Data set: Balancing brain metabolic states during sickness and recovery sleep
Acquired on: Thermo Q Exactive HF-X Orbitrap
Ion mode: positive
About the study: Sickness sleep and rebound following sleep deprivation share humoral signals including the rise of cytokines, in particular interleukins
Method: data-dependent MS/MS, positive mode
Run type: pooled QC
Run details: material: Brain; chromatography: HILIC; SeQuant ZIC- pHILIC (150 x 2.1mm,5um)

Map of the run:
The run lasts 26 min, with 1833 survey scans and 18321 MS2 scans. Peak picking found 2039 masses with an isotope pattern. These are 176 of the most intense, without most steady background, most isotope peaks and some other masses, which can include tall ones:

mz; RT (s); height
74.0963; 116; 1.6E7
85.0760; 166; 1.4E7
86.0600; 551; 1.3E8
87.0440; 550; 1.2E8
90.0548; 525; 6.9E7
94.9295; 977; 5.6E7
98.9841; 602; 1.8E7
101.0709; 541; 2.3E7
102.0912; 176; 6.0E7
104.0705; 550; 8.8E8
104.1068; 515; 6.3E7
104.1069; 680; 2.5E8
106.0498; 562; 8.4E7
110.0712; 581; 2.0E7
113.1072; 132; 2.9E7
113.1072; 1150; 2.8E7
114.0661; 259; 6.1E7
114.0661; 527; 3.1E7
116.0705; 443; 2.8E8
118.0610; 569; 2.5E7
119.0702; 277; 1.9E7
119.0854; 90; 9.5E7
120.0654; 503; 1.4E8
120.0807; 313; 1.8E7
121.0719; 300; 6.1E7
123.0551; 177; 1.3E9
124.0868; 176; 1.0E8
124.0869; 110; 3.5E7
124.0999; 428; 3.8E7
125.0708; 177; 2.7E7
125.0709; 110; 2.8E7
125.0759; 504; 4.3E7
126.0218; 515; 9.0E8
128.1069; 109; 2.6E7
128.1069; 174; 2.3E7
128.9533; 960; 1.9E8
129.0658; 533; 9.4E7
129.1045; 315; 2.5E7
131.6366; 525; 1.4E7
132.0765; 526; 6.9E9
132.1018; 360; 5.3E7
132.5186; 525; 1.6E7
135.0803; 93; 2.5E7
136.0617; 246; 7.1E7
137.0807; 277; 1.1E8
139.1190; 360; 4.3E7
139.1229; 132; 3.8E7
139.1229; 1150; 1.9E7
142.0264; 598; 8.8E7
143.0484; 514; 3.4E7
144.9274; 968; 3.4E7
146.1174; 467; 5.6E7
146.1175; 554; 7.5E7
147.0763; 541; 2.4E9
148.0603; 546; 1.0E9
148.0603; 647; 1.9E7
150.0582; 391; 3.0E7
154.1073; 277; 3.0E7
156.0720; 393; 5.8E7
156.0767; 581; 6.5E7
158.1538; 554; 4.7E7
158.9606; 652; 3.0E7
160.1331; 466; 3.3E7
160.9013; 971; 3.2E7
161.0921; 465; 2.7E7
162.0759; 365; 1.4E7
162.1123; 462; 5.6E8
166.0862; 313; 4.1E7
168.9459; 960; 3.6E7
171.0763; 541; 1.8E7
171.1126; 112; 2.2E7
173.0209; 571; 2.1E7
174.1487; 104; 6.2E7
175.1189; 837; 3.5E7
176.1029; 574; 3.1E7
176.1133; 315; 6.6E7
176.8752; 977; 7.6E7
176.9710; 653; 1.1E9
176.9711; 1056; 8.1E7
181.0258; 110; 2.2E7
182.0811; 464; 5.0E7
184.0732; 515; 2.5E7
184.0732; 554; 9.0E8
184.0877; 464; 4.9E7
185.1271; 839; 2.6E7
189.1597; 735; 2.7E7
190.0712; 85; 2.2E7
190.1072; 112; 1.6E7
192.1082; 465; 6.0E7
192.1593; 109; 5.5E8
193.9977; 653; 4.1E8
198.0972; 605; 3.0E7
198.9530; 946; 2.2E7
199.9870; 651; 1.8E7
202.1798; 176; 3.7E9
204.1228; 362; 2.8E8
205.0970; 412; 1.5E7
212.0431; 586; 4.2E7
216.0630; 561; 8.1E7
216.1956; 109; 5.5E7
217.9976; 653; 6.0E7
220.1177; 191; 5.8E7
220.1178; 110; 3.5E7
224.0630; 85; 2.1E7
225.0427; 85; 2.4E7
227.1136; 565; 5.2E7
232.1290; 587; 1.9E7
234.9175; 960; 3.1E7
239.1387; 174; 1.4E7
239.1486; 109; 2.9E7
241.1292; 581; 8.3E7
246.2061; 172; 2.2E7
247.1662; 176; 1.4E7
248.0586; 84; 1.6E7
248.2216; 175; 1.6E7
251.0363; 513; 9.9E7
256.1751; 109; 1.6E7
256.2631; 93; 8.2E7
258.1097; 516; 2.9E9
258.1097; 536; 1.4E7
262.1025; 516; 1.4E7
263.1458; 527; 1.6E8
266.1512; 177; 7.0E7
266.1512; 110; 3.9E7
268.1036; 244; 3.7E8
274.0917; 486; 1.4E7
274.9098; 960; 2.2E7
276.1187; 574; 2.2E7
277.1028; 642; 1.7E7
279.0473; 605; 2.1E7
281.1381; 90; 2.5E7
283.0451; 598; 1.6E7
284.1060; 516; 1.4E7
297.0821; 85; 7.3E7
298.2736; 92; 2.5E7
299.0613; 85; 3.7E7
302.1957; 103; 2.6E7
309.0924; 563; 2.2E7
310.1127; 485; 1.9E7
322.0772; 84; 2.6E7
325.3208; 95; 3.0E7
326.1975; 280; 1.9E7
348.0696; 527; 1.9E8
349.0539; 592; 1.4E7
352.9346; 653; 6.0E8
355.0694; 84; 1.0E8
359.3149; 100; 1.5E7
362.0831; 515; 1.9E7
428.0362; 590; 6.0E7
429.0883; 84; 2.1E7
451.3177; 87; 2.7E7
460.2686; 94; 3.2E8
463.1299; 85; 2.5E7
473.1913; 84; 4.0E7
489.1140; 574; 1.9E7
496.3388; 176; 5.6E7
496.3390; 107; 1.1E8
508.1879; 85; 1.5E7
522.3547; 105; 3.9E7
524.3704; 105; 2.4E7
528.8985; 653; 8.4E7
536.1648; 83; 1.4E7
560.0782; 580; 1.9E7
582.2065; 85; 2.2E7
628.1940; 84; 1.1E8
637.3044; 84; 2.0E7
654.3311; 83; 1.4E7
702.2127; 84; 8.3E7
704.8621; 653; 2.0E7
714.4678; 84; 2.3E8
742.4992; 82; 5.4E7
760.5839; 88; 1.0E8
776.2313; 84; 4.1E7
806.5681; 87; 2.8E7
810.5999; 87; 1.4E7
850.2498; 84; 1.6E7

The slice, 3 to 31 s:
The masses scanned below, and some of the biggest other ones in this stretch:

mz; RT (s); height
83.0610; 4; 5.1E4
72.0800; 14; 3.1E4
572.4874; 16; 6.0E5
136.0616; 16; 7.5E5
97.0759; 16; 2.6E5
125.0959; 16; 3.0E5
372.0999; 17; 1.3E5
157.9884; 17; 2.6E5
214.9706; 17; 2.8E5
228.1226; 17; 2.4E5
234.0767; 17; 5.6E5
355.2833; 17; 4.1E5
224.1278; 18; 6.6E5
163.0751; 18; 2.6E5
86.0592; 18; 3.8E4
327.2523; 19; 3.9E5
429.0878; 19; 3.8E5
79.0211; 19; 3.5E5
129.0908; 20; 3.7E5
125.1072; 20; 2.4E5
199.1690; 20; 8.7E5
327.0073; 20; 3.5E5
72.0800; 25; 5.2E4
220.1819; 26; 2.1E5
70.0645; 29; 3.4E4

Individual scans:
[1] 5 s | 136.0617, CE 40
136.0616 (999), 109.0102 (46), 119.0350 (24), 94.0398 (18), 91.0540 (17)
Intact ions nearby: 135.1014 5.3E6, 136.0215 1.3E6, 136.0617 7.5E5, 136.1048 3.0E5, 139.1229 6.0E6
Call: Composition C5H6N5+; not identified further. The spectrum may be mixed.

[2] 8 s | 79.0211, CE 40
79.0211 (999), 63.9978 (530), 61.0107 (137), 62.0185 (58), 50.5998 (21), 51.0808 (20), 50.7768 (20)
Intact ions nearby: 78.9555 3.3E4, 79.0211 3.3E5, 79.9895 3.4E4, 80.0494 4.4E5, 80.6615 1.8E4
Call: [M+H]+ of C2H6OS; probably Dimethyl sulfoxide, C[S+](C)[O-] or a near isomer.
Annotated peaks: 61.0107 = C2H5S+ | 79.0211 = precursor
Candidates for C2H6OS [M+H]+, with the chance of each: Dimethyl sulfoxide, C[S+](C)[O-], p=0.45 | not listed, p=0.55

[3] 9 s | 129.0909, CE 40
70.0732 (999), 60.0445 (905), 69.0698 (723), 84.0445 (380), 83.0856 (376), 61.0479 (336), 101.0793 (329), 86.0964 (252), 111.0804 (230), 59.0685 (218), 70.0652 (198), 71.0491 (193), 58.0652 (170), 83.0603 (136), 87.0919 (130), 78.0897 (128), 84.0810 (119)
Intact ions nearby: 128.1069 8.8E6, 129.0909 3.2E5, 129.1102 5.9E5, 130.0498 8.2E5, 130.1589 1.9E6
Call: Precursor loses CH2O2 to 83.0856, C2H4O2 to 69.0698. By mass alone: 111.0804 C7H11O+, 87.0919 C4H11N2+, 84.0810 C5H10N+, 84.0445 C4H6NO+, 83.0856 C6H11+, 83.0603 C4H7N2+, 71.0491 C4H7O+, 70.0652 C4H8N+, 69.0698 C5H9+, 60.0445 C2H6NO+, 58.0652 C3H8N+. The spectrum may be mixed.

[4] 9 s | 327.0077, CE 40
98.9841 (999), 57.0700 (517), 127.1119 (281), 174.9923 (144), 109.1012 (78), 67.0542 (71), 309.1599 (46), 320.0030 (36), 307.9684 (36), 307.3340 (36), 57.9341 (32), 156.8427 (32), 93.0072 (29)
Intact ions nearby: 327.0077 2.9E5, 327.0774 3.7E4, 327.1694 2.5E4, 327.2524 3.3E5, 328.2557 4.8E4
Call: Best ion formula, uncertain: C9H19Cl3O4P+. The spectrum may be mixed.
Annotated peaks: 57.0700 = C4H9+ | 67.0542 = C5H7+ | 109.1012 = C8H13+ | 127.1119 = C8H15O+

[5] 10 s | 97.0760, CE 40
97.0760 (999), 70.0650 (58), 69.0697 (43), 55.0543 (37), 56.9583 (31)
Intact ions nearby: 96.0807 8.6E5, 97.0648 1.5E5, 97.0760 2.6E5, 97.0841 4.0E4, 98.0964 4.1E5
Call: Likely formula C5H8N2 ([M+H]+, ion C5H9N2+). The spectrum may be mixed.
Annotated peaks: 55.0543 = C4H7+ | 70.0650 = C4H8N+ | 97.0760 = precursor
Candidates for C5H8N2 [M+H]+, with the chance of each: Pyrrolidine-1-carbonitrile, N#CN1CCCC1, p=0.15 | 5-methyl-1,4-diazabicyclo[2.1.1]hex-2-ene, CC1N2C=CN1C2, p=0.03 | not listed, p=0.82

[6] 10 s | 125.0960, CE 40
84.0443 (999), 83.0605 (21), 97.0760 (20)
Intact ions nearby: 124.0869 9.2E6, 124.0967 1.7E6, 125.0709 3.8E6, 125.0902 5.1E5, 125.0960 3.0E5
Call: Best ion formula, uncertain: C8H13O+. This ion alone may not settle the call. The spectrum may be mixed.

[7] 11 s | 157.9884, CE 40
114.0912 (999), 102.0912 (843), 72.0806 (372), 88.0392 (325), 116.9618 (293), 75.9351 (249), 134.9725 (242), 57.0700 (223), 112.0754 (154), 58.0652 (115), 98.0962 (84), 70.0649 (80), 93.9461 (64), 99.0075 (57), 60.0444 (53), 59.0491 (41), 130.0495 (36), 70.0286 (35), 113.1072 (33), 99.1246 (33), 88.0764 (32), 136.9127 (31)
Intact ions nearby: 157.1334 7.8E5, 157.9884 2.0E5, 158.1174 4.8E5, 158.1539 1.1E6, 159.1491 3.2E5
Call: Unassigned. The spectrum may be mixed.

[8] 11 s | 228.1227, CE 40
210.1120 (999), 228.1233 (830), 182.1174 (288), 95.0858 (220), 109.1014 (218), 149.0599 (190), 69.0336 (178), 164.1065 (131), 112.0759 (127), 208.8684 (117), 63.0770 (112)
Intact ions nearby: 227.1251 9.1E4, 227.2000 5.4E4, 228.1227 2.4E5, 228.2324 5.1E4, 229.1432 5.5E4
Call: Composition C11H18NO4+; not identified further.
Annotated peaks: 69.0336 = C4H5O+ | 95.0858 = C7H11+ | 109.1014 = C8H13+ | 112.0759 = C6H10NO+ | 149.0599 = C9H9O2+ | 164.1065 = C10H14NO+ | 182.1174 = C10H16NO2+ | 210.1120 = C11H16NO3+ | 228.1233 = precursor

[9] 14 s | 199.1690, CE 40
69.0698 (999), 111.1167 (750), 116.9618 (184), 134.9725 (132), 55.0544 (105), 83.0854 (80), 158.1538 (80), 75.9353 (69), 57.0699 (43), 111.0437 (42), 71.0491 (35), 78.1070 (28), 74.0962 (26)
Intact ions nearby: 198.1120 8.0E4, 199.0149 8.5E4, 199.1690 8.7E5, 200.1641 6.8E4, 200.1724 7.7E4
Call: Composition C12H23O2+; not identified further.
Annotated peaks: 55.0544 = C4H7+ | 57.0699 = C4H9+ | 69.0698 = C5H9+ | 83.0854 = C6H11+ | 111.1167 = C8H15+

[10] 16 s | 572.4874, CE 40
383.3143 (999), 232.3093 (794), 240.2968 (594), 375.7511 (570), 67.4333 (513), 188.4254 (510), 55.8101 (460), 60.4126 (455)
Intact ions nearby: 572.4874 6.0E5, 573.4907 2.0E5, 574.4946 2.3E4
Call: Best ion formula, uncertain: C33H66NO6+.

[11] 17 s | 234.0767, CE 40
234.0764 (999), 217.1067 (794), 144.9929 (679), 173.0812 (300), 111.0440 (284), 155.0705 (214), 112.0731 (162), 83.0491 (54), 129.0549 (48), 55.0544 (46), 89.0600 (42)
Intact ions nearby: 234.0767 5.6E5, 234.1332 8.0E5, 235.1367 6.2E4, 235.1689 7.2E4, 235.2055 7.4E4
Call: Likely formula C7H17NO4S ([M+Na]+, ion C7H17NNaO4S+). The spectrum may be mixed.

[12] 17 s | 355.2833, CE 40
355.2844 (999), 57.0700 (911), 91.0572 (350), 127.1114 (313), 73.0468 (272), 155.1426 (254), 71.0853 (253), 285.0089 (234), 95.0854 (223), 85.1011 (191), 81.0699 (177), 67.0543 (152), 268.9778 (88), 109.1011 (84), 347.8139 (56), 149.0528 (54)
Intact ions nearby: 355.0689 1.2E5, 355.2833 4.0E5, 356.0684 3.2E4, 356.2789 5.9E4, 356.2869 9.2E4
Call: Best ion formula, uncertain: C21H39O4+.
Annotated peaks: 57.0700 = C4H9+ | 67.0543 = C5H7+ | 71.0853 = C5H11+ | 81.0699 = C6H9+ | 85.1011 = C6H13+ | 95.0854 = C7H11+ | 109.1011 = C8H13+ | 127.1114 = C8H15O+ | 155.1426 = C10H19O+ | 355.2844 = precursor

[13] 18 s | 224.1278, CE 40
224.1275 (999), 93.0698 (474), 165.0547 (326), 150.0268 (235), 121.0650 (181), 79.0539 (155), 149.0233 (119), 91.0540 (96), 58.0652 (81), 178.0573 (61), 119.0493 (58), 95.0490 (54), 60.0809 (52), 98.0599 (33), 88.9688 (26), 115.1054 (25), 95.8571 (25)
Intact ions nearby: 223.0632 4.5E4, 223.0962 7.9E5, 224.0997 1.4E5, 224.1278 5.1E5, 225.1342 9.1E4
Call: Composition C12H18NO3+; not identified further.
Annotated peaks: 58.0652 = C3H8N+ | 60.0809 = C3H10N+ | 79.0539 = C6H7+ | 91.0540 = C7H7+ | 93.0698 = C7H9+ | 95.0490 = C6H7O+ | 98.0599 = C5H8NO+ | 119.0493 = C8H7O+ | 121.0650 = C8H9O+ | 165.0547 = C9H9O3+ | 224.1275 = precursor
Candidates for C12H18NO3 [M]+, with the chance of each: tyrosine betaine, C[N+](C)(C)C(Cc1ccc(O)cc1)C(=O)O, p=0.10 | C[N+](C)(C)CC(OC(=O)O)c1ccccc1 (in silico), p=0.05 | not listed, p=0.85

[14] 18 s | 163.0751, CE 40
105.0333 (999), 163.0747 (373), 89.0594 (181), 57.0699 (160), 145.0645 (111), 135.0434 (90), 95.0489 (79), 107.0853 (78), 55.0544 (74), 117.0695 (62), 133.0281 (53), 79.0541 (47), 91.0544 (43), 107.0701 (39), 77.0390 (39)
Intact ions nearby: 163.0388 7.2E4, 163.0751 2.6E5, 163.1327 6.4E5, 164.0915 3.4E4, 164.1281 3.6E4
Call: Composition C10H11O2+; not identified further.
Annotated peaks: 55.0544 = C4H7+ | 79.0541 = C6H7+ | 91.0544 = C7H7+ | 95.0489 = C6H7O+ | 105.0333 = C7H5O+ | 107.0853 = C8H11+ | 117.0695 = C9H9+ | 133.0281 = C8H5O2+ | 135.0434 = C8H7O2+ | 145.0645 = C10H9O+ | 163.0747 = precursor
Candidates for C10H10O2 [M+H]+, with the chance of each: Benzoylacetone, CC(=O)CC(=O)c1ccccc1, p=0.18 | not listed, p=0.82

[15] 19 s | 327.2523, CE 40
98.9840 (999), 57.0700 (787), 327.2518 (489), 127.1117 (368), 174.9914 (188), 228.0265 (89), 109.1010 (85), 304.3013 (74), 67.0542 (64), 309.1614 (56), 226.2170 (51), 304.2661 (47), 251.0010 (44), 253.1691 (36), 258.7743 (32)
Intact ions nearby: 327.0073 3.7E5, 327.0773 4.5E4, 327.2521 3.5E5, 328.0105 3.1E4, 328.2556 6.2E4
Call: Composition C19H35O4+; not identified further. Possibly formed in the source. The spectrum may be mixed.

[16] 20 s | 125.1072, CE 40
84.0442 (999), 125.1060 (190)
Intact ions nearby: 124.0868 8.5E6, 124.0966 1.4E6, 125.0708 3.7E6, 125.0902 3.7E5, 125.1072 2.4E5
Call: Best ion formula, uncertain: C7H13N2+. The spectrum may be mixed.

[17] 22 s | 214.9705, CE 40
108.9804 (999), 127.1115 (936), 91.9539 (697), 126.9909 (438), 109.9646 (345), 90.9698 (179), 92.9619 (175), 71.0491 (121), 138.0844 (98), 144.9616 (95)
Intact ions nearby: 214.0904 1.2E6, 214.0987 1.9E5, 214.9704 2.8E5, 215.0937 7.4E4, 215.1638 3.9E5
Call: Reads as inorganic or metal-containing ion. The spectrum may be mixed.

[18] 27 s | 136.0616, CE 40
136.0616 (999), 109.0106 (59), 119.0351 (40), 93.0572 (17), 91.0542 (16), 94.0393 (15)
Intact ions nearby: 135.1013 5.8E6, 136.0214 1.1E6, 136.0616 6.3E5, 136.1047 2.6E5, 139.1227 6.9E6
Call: Composition C5H6N5+; not identified further. The spectrum may be mixed.

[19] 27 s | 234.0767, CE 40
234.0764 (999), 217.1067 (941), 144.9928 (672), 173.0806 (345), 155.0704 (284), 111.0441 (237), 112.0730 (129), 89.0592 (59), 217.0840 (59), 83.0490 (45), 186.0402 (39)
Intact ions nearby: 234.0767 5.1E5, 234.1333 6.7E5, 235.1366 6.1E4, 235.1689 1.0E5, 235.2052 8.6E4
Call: Best ion formula, uncertain: C7H17NNaO4S+. The spectrum may be mixed.

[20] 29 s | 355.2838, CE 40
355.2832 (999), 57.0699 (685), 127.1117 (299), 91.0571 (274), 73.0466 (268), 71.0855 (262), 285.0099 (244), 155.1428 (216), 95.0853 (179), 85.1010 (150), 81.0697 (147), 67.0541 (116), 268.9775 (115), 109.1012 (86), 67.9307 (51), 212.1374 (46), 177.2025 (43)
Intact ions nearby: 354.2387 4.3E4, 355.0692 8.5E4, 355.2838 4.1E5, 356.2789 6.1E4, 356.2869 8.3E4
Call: Best ion formula, uncertain: C21H39O4+.
Annotated peaks: 57.0699 = C4H9+ | 67.0541 = C5H7+ | 71.0855 = C5H11+ | 81.0697 = C6H9+ | 85.1010 = C6H13+ | 95.0853 = C7H11+ | 109.1012 = C8H13+ | 127.1117 = C8H15O+ | 155.1428 = C10H19O+ | 355.2832 = precursor

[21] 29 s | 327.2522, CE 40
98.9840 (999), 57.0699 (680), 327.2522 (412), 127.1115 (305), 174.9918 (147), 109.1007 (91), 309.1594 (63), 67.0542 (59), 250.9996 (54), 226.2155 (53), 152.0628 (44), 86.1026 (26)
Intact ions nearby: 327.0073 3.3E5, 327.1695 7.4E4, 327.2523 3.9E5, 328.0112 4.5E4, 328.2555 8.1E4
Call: Composition C19H35O4+; not identified further. Possibly formed in the source. The spectrum may be mixed.

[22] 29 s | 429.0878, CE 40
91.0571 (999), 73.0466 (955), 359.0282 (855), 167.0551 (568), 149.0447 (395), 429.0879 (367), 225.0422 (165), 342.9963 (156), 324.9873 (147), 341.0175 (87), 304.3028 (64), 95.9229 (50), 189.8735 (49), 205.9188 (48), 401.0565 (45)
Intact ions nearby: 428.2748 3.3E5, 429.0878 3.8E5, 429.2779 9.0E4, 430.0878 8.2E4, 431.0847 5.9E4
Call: Reads as siloxane background ion.

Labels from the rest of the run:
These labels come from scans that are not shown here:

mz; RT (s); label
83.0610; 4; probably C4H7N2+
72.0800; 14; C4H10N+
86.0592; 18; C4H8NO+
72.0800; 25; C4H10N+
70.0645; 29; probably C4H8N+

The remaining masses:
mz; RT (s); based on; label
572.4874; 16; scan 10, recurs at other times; tentatively C33H66NO6+ (perhaps background, or a peak's tail)
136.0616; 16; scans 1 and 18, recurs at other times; probably C5H6N5+ (the spectrum may be mixed) (perhaps background, or a peak's tail)
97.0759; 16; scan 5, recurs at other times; probably C5H8N2 [M+H]+ (the spectrum may be mixed) (perhaps background, or a peak's tail)
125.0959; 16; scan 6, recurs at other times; tentatively C8H13O+ (the spectrum may be mixed) (perhaps background, or a peak's tail)
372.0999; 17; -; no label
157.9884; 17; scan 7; no label
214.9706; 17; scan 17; probably an inorganic or metal-containing ion
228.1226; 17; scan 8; C11H18NO4+
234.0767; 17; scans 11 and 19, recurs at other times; probably C7H17NO4S [M+Na]+ (the spectrum may be mixed) (perhaps background, or a peak's tail)
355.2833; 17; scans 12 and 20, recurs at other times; tentatively C21H39O4+ (perhaps background, or a peak's tail)
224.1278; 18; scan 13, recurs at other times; C12H18NO3+ (perhaps background, or a peak's tail)
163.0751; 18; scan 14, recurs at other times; C10H11O2+ (perhaps background, or a peak's tail)
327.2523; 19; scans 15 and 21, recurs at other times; probably C19H35O4+ (the spectrum may be mixed) (perhaps background, or a peak's tail)
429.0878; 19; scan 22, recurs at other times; probably a siloxane background ion (perhaps background, or a peak's tail)
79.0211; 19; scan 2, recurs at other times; likely Dimethyl sulfoxide or an isomer, C2H6OS [M+H]+, usually a lab contaminant (perhaps background, or a peak's tail)
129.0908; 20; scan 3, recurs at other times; no label (perhaps background, or a peak's tail)
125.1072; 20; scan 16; tentatively C7H13N2+ (the spectrum may be mixed)
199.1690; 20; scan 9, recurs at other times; C12H23O2+ (perhaps background, or a peak's tail)
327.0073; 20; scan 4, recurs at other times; tentatively C9H19Cl3O4P+ (the spectrum may be mixed) (perhaps background, or a peak's tail)
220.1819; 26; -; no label